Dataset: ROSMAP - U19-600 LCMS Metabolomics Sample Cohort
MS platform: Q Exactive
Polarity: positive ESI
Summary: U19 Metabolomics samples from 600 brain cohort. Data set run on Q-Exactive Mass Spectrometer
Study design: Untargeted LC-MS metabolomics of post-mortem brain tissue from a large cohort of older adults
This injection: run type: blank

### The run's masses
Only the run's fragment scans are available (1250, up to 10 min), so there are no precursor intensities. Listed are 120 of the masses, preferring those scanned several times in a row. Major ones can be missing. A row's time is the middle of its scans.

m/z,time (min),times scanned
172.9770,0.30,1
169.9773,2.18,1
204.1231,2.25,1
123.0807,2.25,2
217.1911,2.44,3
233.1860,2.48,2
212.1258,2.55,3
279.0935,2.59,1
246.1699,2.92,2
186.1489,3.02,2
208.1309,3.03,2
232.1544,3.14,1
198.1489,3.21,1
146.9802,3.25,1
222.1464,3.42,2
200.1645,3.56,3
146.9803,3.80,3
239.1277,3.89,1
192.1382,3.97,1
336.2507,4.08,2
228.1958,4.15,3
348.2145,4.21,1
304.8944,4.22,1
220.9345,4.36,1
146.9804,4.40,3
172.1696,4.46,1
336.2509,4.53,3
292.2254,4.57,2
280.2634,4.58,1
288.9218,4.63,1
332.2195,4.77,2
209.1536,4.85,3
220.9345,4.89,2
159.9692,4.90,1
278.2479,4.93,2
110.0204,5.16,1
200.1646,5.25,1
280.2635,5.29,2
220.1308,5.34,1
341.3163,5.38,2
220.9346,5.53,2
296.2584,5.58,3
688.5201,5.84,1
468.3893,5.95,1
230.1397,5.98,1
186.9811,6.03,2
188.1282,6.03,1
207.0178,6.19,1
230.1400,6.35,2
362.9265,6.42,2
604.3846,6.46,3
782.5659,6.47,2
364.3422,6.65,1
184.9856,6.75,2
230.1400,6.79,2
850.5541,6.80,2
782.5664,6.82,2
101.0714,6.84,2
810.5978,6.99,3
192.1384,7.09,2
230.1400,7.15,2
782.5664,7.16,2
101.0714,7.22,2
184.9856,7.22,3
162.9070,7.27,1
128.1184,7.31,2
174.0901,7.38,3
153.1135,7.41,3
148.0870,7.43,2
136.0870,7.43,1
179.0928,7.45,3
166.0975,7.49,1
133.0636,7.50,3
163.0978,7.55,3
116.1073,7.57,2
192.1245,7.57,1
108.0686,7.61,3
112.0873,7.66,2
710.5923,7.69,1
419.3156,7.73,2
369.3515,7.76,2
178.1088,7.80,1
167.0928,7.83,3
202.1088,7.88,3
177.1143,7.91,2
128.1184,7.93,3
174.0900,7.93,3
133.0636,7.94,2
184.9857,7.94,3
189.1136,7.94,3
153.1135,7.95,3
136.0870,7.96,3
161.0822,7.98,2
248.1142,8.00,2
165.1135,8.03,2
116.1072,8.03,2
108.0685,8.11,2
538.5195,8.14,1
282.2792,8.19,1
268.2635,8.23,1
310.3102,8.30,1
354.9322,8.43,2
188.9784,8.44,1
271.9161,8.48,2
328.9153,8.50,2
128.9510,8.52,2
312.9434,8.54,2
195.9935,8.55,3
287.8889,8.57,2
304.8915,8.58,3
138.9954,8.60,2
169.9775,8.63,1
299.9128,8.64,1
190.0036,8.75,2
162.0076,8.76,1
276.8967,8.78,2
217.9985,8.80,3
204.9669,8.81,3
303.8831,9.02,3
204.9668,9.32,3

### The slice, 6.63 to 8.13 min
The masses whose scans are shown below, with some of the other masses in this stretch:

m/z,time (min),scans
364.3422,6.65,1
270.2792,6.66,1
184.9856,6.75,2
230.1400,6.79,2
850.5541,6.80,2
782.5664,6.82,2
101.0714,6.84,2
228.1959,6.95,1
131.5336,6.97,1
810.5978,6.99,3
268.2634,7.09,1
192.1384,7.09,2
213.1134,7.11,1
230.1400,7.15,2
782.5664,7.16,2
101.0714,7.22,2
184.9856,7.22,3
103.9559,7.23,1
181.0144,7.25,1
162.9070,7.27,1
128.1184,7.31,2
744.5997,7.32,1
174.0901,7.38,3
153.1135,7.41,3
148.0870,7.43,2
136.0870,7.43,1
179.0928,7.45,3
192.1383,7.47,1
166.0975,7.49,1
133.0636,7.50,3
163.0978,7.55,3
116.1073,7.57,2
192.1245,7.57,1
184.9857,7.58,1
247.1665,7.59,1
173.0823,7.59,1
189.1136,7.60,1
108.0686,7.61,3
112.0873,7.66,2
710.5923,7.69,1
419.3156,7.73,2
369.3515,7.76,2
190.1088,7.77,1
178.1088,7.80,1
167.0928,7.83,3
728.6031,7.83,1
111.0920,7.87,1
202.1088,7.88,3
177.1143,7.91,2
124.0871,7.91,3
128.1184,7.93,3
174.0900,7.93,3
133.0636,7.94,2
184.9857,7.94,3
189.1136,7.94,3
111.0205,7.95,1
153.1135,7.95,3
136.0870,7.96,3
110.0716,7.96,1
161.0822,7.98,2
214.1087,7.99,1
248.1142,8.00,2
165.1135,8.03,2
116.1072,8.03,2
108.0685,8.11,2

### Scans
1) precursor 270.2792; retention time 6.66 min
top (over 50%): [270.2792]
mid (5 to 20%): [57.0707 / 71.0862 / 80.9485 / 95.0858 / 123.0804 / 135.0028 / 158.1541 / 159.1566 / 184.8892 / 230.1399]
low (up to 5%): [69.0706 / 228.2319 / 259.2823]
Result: C17H36NO+; most likely C17H35NO as [M+H]+. No structure assigned.
Fragment ions:
- 57.0707: C4H9+
- 69.0706: C5H9+
- 71.0862: C5H11+
- 95.0858: C7H11+
- 158.1541: C9H20NO+
- 228.2319: C14H30NO+ (C3H6 lost)
- 270.2792: C17H36NO+ precursor
Ranked candidates for C17H35NO [M+H]+:
- 0.24 N,N-bis(2-ethylhexyl)formamide, CCCCC(CC)CN(C=O)CC(CC)CCCC
- 0.06 N-octylnonanamide, CCCCCCCCNC(=O)CCCCCCCC
- 0.04 N,N-dioctylformamide, CCCCCCCCN(C=O)CCCCCCCC
- 0.66 other

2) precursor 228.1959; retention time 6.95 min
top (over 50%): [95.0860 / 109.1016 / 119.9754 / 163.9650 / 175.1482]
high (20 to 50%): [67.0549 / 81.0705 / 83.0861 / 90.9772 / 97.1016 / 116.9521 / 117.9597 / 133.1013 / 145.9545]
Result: The ion is C13H26NO2+.
Fragment ions:
- 67.0549: C5H7+
- 81.0705: C6H9+
- 83.0861: C6H11+
- 95.0860: C7H11+
- 97.1016: C7H13+
- 109.1016: C8H13+
- 133.1013: C10H13+
- 175.1482: C13H19+ (2 H2O + NH3 lost)

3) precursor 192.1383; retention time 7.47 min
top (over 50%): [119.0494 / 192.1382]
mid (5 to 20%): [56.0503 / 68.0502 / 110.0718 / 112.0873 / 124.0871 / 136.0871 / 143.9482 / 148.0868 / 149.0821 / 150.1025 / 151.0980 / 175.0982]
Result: The ion is C12H18NO+.
Fragment ions:
- 56.0503: C3H6N+
- 68.0502: C4H6N+
- 119.0494: C8H7O+ (C4H11N lost)
- 192.1382: C12H18NO+ precursor

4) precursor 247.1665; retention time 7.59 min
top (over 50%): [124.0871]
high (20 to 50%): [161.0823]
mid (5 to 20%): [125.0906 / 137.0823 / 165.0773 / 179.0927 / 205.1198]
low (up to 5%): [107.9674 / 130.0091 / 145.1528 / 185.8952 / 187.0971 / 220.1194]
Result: The ion is C12H19N6+.
Fragment ions:
- 124.0871: C6H10N3+
- 137.0823: C6H9N4+
- 161.0823: C8H9N4+ (C4H10N2 lost)
- 205.1198: C9H13N6+ (C3H6 lost)

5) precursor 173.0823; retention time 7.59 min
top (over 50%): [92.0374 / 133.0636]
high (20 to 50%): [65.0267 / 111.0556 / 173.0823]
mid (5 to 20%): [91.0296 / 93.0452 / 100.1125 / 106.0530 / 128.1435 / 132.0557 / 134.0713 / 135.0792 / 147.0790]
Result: The ion is C9H9N4+. Possibly formed in the source.
Fragment ions:
- 65.0267: C4H3N+•
- 91.0296: C5H3N2+ (C4H6N2 lost)
- 92.0374: C5H4N2+•
- 93.0452: C5H5N2+ (C4H4N2 lost)
- 106.0530: C6H6N2+•
- 132.0557: C7H6N3+ (C2H3N lost)
- 133.0636: C7H7N3+•
- 134.0713: C7H8N3+ (C2HN lost)
- 147.0790: C8H9N3+•
- 173.0823: C9H9N4+ precursor

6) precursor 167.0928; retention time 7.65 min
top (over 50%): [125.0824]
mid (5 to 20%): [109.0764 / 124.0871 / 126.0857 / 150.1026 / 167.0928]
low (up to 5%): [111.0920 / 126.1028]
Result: C7H11N4O+; most likely C7H10N4O as [M+H]+. No structure assigned.
Fragment ions:
- 109.0764: C6H9N2+ (CH2N2O lost)
- 124.0871: C6H10N3+ (HNCO lost)
- 125.0824: C5H9N4+ (C2H2O lost)
- 167.0928: C7H11N4O+ precursor
Ranked candidates for C7H10N4O [M+H]+:
- 0.06 CC(=O)Nc1nc(C)nc(C)n1 (in silico)
- 0.05 CC(=O)Nc1nnc(C)c(C)n1 (in silico)
- 0.04 N-[6-(methylamino)pyrimidin-4-yl]acetamide, CNc1cc(NC(C)=O)ncn1
- 0.85 other

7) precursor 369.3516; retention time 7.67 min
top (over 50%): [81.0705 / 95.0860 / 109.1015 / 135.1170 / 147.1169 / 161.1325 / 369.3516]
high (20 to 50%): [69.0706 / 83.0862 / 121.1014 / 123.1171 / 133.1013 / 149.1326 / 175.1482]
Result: The ion is C27H45+. Likely class: Steroids and steroid derivatives.
Fragment ions:
- 69.0706: C5H9+
- 81.0705: C6H9+
- 83.0862: C6H11+
- 95.0860: C7H11+
- 109.1015: C8H13+
- 121.1014: C9H13+
- 123.1171: C9H15+
- 133.1013: C10H13+
- 135.1170: C10H15+
- 147.1169: C11H15+
- 149.1326: C11H17+
- 161.1325: C12H17+
- 175.1482: C13H19+
- 369.3516: C27H45+ precursor

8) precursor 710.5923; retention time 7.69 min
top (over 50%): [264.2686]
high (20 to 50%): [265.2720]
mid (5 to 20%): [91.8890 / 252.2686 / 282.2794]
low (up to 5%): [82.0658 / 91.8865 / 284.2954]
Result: C42H80NO7+; most likely C42H81NO8 as [M+H-H2O]+. No structure assigned.
Fragment ions:
- 252.2686: C17H34N+
- 264.2686: C18H34N+
- 282.2794: C18H36NO+

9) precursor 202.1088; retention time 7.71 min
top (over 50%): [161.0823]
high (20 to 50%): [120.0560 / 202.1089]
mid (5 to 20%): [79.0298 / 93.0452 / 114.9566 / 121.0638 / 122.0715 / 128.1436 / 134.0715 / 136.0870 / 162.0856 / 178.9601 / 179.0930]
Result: The ion is C10H12N5+.
Fragment ions:
- 79.0298: C4H3N2+
- 93.0452: C5H5N2+
- 120.0560: C6H6N3+ (C4H6N2 lost)
- 122.0715: C6H8N3+ (C4H4N2 lost)
- 134.0715: C7H8N3+ (C3H4N2 lost)
- 136.0870: C7H10N3+ (C3H2N2 lost)
- 161.0823: C8H9N4+ (C2H3N lost)
- 202.1089: C10H12N5+ precursor

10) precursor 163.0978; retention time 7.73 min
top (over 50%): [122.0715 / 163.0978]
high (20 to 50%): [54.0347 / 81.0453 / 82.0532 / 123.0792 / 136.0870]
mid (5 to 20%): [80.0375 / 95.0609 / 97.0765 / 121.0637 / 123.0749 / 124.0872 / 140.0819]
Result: The ion is C8H11N4+.
Fragment ions:
- 54.0347: C3H4N+
- 81.0453: C4H5N2+ (C4H6N2 lost)
- 95.0609: C5H7N2+ (C3H4N2 lost)
- 97.0765: C5H9N2+ (C3H2N2 lost)
- 122.0715: C6H8N3+ (C2H3N lost)
- 123.0792: C6H9N3+•
- 124.0872: C6H10N3+ (C2HN lost)
- 136.0870: C7H10N3+ (HCN lost)
- 163.0978: C8H11N4+ precursor

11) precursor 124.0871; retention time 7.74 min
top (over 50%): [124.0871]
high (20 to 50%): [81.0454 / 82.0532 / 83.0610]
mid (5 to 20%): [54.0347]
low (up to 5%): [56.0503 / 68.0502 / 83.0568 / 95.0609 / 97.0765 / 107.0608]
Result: The ion is C6H10N3+.
Fragment ions:
- 54.0347: C3H4N+ (C3H6N2 lost)
- 56.0503: C3H6N+ (C3H4N2 lost)
- 68.0502: C4H6N+ (C2H4N2 lost)
- 81.0454: C4H5N2+ (C2H5N lost)
- 83.0610: C4H7N2+ (C2H3N lost)
- 95.0609: C5H7N2+ (CH3N lost)
- 107.0608: C6H7N2+ (NH3 lost)
- 124.0871: C6H10N3+ precursor

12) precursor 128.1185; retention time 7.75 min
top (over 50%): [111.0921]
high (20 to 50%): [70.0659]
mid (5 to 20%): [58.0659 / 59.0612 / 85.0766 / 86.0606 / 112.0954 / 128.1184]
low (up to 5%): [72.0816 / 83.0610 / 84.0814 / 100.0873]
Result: The ion is C6H14N3+.
Fragment ions:
- 58.0659: C3H8N+ (C3H6N2 lost)
- 59.0612: C2H7N2+ (C4H7N lost)
- 70.0659: C4H8N+ (C2H6N2 lost)
- 83.0610: C4H7N2+ (C2H7N lost)
- 84.0814: C5H10N+ (CH4N2 lost)
- 85.0766: C4H9N2+ (C2H5N lost)
- 111.0921: C6H11N2+ (NH3 lost)
- 128.1184: C6H14N3+ precursor
Ranked candidates for C6H13N3 [M+H]+:
- 0.10 2-(2-methyl-4,5-dihydroimidazol-1-yl)ethanamine, CC1=NCCN1CCN
- 0.90 other

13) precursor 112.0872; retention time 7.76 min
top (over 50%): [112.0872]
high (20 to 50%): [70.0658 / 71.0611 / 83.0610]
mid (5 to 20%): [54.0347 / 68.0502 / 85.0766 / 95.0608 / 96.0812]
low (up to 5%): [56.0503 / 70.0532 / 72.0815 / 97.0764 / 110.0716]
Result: The ion is C5H10N3+.
Fragment ions:
- 54.0347: C3H4N+ (C2H6N2 lost)
- 56.0503: C3H6N+ (C2H4N2 lost)
- 68.0502: C4H6N+ (CH4N2 lost)
- 70.0658: C4H8N+ (CH2N2 lost)
- 71.0611: C3H7N2+ (C2H3N lost)
- 72.0815: C4H10N+ (CN2 lost)
- 83.0610: C4H7N2+ (CH3N lost)
- 85.0766: C4H9N2+ (HCN lost)
- 95.0608: C5H7N2+ (NH3 lost)
- 112.0872: C5H10N3+ precursor

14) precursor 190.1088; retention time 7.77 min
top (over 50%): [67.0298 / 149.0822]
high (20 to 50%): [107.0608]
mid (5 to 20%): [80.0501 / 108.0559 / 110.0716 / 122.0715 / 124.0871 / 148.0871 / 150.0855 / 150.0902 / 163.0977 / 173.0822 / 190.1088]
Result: The ion is C9H12N5+.
Fragment ions:
- 67.0298: C3H3N2+
- 80.0501: C5H6N+
- 107.0608: C6H7N2+ (C3H5N3 lost)
- 108.0559: C5H6N3+ (C4H6N2 lost)
- 110.0716: C5H8N3+ (C4H4N2 lost)
- 122.0715: C6H8N3+ (C3H4N2 lost)
- 124.0871: C6H10N3+ (C3H2N2 lost)
- 148.0871: C8H10N3+ (CH2N2 lost)
- 149.0822: C7H9N4+ (C2H3N lost)
- 163.0977: C8H11N4+ (HCN lost)
- 173.0822: C9H9N4+ (NH3 lost)
- 190.1088: C9H12N5+ precursor

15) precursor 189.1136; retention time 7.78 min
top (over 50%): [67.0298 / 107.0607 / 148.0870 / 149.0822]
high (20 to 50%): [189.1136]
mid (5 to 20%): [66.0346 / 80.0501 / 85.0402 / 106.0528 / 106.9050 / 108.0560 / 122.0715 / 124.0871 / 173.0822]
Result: Best ion formula, uncertain: C10H13N4+.
Fragment ions:
- 66.0346: C4H4N+
- 67.0298: C3H3N2+
- 80.0501: C5H6N+
- 107.0607: C6H7N2+ (C4H6N2 lost)
- 108.0560: C5H6N3+ (C5H7N lost)
- 122.0715: C6H8N3+ (C4H5N lost)
- 124.0871: C6H10N3+ (C4H3N lost)
- 148.0870: C8H10N3+ (C2H3N lost)
- 149.0822: C7H9N4+ (C3H4 lost)
- 173.0822: C9H9N4+ (CH4 lost)
- 189.1136: C10H13N4+ precursor

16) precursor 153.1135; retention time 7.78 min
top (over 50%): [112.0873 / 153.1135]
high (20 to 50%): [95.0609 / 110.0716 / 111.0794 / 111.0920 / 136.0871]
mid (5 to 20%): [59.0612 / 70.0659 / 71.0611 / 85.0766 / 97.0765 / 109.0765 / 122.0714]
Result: The ion is C7H13N4+.
Fragment ions:
- 59.0612: C2H7N2+ (C5H6N2 lost)
- 70.0659: C4H8N+ (C3H5N3 lost)
- 71.0611: C3H7N2+ (C4H6N2 lost)
- 85.0766: C4H9N2+ (C3H4N2 lost)
- 95.0609: C5H7N2+ (C2H6N2 lost)
- 97.0765: C5H9N2+ (C2H4N2 lost)
- 109.0765: C6H9N2+ (CH4N2 lost)
- 110.0716: C5H8N3+ (C2H5N lost)
- 111.0920: C6H11N2+ (CH2N2 lost)
- 112.0873: C5H10N3+ (C2H3N lost)
- 122.0714: C6H8N3+ (CH5N lost)
- 136.0871: C7H10N3+ (NH3 lost)
- 153.1135: C7H13N4+ precursor

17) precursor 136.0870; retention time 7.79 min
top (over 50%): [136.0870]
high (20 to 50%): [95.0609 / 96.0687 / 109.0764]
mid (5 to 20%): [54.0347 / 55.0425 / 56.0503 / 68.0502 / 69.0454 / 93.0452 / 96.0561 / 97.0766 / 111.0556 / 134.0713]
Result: The ion is C7H10N3+.
Fragment ions:
- 54.0347: C3H4N+ (C4H6N2 lost)
- 56.0503: C3H6N+ (C4H4N2 lost)
- 68.0502: C4H6N+ (C3H4N2 lost)
- 69.0454: C3H5N2+ (C4H5N lost)
- 93.0452: C5H5N2+ (C2H5N lost)
- 95.0609: C5H7N2+ (C2H3N lost)
- 96.0561: C4H6N3+ (C3H4 lost)
- 97.0766: C5H9N2+ (C2HN lost)
- 109.0764: C6H9N2+ (HCN lost)
- 136.0870: C7H10N3+ precursor

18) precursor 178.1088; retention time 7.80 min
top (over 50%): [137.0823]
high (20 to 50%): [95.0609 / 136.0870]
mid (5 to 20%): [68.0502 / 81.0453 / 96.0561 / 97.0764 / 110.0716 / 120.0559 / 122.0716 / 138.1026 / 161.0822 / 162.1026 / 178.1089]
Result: The ion is C8H12N5+.
Fragment ions:
- 68.0502: C4H6N+
- 81.0453: C4H5N2+ (C4H7N3 lost)
- 95.0609: C5H7N2+ (C3H5N3 lost)
- 96.0561: C4H6N3+ (C4H6N2 lost)
- 97.0764: C5H9N2+ (C3H3N3 lost)
- 110.0716: C5H8N3+ (C3H4N2 lost)
- 120.0559: C6H6N3+ (C2H6N2 lost)
- 122.0716: C6H8N3+ (C2H4N2 lost)
- 136.0870: C7H10N3+ (CH2N2 lost)
- 137.0823: C6H9N4+ (C2H3N lost)
- 138.1026: C7H12N3+ (CN2 lost)
- 161.0822: C8H9N4+ (NH3 lost)
- 178.1089: C8H12N5+ precursor

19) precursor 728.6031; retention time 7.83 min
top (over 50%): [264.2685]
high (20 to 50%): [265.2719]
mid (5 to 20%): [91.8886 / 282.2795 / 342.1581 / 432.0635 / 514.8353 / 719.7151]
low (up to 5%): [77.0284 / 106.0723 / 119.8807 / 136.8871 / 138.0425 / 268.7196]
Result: HexCer 18:1;O2/18:0, C42H81NO8, [M+H]+; hexosylceramide by its class-specific fragments.
Fragment ions:
- 264.2685: C18H34N+
- 282.2795: C18H36NO+

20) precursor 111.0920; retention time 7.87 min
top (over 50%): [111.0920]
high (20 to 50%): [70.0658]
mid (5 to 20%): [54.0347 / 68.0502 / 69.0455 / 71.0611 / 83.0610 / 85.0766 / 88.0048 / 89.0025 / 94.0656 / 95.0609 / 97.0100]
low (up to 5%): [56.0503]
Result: The ion is C6H11N2+.
Fragment ions:
- 54.0347: C3H4N+ (C3H7N lost)
- 56.0503: C3H6N+ (C3H5N lost)
- 68.0502: C4H6N+ (C2H5N lost)
- 69.0455: C3H5N2+ (C3H6 lost)
- 70.0658: C4H8N+ (C2H3N lost)
- 71.0611: C3H7N2+ (C3H4 lost)
- 83.0610: C4H7N2+ (C2H4 lost)
- 85.0766: C4H9N2+ (C2H2 lost)
- 94.0656: C6H8N+ (NH3 lost)
- 95.0609: C5H7N2+ (CH4 lost)
- 111.0920: C6H11N2+ precursor

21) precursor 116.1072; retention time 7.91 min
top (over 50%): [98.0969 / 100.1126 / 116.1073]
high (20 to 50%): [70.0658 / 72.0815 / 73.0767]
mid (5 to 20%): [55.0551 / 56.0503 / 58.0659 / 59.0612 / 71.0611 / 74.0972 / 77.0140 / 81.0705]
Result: The ion is C6H14NO+.
Fragment ions:
- 55.0551: C4H7+ (C2H7NO lost)
- 56.0503: C3H6N+ (C3H8O lost)
- 58.0659: C3H8N+ (C3H6O lost)
- 70.0658: C4H8N+ (C2H6O lost)
- 72.0815: C4H10N+ (C2H4O lost)
- 74.0972: C4H12N+ (C2H2O lost)
- 81.0705: C6H9+ (H2O + NH3 lost)
- 98.0969: C6H12N+ (H2O lost)
- 116.1073: C6H14NO+ precursor

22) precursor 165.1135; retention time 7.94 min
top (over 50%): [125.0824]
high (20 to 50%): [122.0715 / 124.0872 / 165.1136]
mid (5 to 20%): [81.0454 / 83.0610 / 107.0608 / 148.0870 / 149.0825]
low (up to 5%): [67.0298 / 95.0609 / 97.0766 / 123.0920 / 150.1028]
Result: The ion is C8H13N4+.
Fragment ions:
- 81.0454: C4H5N2+ (C4H8N2 lost)
- 83.0610: C4H7N2+ (C4H6N2 lost)
- 95.0609: C5H7N2+ (C3H6N2 lost)
- 97.0766: C5H9N2+ (C3H4N2 lost)
- 107.0608: C6H7N2+ (C2H6N2 lost)
- 122.0715: C6H8N3+ (C2H5N lost)
- 124.0872: C6H10N3+ (C2H3N lost)
- 125.0824: C5H9N4+ (C3H4 lost)
- 148.0870: C8H10N3+ (NH3 lost)
- 149.0825: C7H9N4+ (CH4 lost)
- 165.1136: C8H13N4+ precursor

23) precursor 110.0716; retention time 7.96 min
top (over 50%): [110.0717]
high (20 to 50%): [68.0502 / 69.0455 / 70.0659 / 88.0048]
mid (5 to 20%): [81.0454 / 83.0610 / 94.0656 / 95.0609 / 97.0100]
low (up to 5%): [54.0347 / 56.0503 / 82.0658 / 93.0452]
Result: The ion is C5H8N3+.
Fragment ions:
- 54.0347: C3H4N+ (C2H4N2 lost)
- 56.0503: C3H6N+ (C2H2N2 lost)
- 68.0502: C4H6N+ (CH2N2 lost)
- 69.0455: C3H5N2+ (C2H3N lost)
- 70.0659: C4H8N+ (CN2 lost)
- 81.0454: C4H5N2+ (CH3N lost)
- 83.0610: C4H7N2+ (HCN lost)
- 93.0452: C5H5N2+ (NH3 lost)
- 110.0717: C5H8N3+ precursor

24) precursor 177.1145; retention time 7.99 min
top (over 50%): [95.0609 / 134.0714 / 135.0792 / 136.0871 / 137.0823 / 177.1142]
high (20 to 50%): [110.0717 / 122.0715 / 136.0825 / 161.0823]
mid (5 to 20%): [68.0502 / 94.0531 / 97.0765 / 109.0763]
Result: The ion is C9H13N4+.
Fragment ions:
- 68.0502: C4H6N+
- 94.0531: C5H6N2+•
- 95.0609: C5H7N2+ (C4H6N2 lost)
- 97.0765: C5H9N2+ (C4H4N2 lost)
- 109.0763: C6H9N2+ (C3H4N2 lost)
- 110.0717: C5H8N3+ (C4H5N lost)
- 122.0715: C6H8N3+ (C3H5N lost)
- 134.0714: C7H8N3+ (C2H5N lost)
- 135.0792: C7H9N3+•
- 136.0871: C7H10N3+ (C2H3N lost)
- 137.0823: C6H9N4+ (C3H4 lost)
- 161.0823: C8H9N4+ (CH4 lost)
- 177.1142: C9H13N4+ precursor

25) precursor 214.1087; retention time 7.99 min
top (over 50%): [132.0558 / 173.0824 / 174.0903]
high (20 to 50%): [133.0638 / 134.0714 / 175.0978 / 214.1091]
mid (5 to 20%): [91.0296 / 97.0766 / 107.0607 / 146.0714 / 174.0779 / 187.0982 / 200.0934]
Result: The ion is C11H12N5+.
Fragment ions:
- 91.0296: C5H3N2+
- 97.0766: C5H9N2+
- 107.0607: C6H7N2+
- 132.0558: C7H6N3+ (C4H6N2 lost)
- 133.0638: C7H7N3+•
- 134.0714: C7H8N3+ (C4H4N2 lost)
- 146.0714: C8H8N3+ (C3H4N2 lost)
- 173.0824: C9H9N4+ (C2H3N lost)
- 174.0779: C8H8N5+ (C3H4 lost)
- 174.0903: C9H10N4+•
- 175.0978: C9H11N4+ (C2HN lost)
- 187.0982: C10H11N4+ (HCN lost)
- 200.0934: C10H10N5+ (CH2 lost)
- 214.1091: C11H12N5+ precursor

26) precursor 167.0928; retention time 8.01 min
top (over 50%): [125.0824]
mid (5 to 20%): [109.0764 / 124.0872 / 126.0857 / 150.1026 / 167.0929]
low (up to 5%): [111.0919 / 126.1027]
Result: The ion is C7H11N4O+.
Fragment ions:
- 109.0764: C6H9N2+ (CH2N2O lost)
- 124.0872: C6H10N3+ (HNCO lost)
- 125.0824: C5H9N4+ (C2H2O lost)
- 167.0929: C7H11N4O+ precursor

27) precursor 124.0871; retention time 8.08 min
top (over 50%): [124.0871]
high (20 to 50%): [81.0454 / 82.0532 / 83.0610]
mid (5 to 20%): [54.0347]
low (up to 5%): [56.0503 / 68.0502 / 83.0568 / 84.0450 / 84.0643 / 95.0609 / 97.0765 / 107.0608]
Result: The ion is C6H10N3+.
Fragment ions:
- 54.0347: C3H4N+ (C3H6N2 lost)
- 56.0503: C3H6N+ (C3H4N2 lost)
- 68.0502: C4H6N+ (C2H4N2 lost)
- 81.0454: C4H5N2+ (C2H5N lost)
- 83.0610: C4H7N2+ (C2H3N lost)
- 95.0609: C5H7N2+ (CH3N lost)
- 97.0765: C5H9N2+ (HCN lost)
- 107.0608: C6H7N2+ (NH3 lost)
- 124.0871: C6H10N3+ precursor

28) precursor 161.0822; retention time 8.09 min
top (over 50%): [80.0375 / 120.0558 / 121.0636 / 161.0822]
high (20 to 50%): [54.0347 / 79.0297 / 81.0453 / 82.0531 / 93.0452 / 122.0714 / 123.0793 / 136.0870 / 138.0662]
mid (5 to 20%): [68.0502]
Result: The ion is C8H9N4+.
Fragment ions:
- 54.0347: C3H4N+
- 68.0502: C4H6N+ (C4H3N3 lost)
- 79.0297: C4H3N2+ (C4H6N2 lost)
- 80.0375: C4H4N2+•
- 81.0453: C4H5N2+ (C4H4N2 lost)
- 93.0452: C5H5N2+ (C3H4N2 lost)
- 120.0558: C6H6N3+ (C2H3N lost)
- 121.0636: C6H7N3+•
- 122.0714: C6H8N3+ (C2HN lost)
- 161.0822: C8H9N4+ precursor

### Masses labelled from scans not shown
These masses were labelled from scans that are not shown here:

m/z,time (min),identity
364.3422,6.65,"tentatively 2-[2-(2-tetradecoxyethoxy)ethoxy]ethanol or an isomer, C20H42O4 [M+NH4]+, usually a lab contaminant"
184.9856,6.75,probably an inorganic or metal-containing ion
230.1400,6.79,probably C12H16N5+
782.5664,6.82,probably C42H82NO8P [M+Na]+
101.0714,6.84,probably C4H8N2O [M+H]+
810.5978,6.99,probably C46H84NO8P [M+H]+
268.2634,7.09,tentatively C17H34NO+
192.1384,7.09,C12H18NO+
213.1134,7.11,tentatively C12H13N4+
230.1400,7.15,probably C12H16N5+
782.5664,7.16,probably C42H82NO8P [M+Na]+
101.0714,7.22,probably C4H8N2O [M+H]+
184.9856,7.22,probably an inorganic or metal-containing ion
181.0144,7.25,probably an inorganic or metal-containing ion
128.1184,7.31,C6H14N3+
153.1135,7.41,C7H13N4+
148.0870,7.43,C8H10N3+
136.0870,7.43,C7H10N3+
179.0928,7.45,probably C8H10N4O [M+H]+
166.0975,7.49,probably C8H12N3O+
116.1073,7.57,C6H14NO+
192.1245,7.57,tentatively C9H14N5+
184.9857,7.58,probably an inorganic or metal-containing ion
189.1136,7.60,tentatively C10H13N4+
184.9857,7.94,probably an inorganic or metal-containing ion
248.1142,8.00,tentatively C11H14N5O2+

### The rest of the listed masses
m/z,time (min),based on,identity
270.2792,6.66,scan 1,probably C17H35NO [M+H]+
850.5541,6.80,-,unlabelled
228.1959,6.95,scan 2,C13H26NO2+
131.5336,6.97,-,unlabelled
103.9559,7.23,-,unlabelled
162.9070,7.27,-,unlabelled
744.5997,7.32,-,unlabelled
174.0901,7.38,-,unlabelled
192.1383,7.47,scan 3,C12H18NO+
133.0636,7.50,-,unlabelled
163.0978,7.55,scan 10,C8H11N4+
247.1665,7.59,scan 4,C12H19N6+
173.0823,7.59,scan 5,probably C9H9N4+
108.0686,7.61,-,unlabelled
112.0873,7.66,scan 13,C5H10N3+
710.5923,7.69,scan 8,probably C42H81NO8 [M+H-H2O]+
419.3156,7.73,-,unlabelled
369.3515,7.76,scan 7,C27H45+
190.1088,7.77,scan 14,C9H12N5+
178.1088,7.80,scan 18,C8H12N5+
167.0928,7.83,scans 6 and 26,probably C7H10N4O [M+H]+
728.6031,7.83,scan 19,"HexCer 18:1;O2/18:0, C42H81NO8 [M+H]+"
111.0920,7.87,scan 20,C6H11N2+
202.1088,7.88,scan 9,C10H12N5+
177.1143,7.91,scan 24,C9H13N4+
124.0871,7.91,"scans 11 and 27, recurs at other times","C6H10N3+ (perhaps background, or a peak's tail)"
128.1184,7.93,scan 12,C6H14N3+
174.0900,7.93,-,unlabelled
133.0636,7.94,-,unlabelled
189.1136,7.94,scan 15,tentatively C10H13N4+
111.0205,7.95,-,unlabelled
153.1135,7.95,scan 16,C7H13N4+
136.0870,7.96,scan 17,C7H10N3+
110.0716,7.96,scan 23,C5H8N3+
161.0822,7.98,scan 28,C8H9N4+
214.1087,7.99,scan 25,C11H12N5+
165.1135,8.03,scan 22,C8H13N4+
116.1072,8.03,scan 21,C6H14NO+
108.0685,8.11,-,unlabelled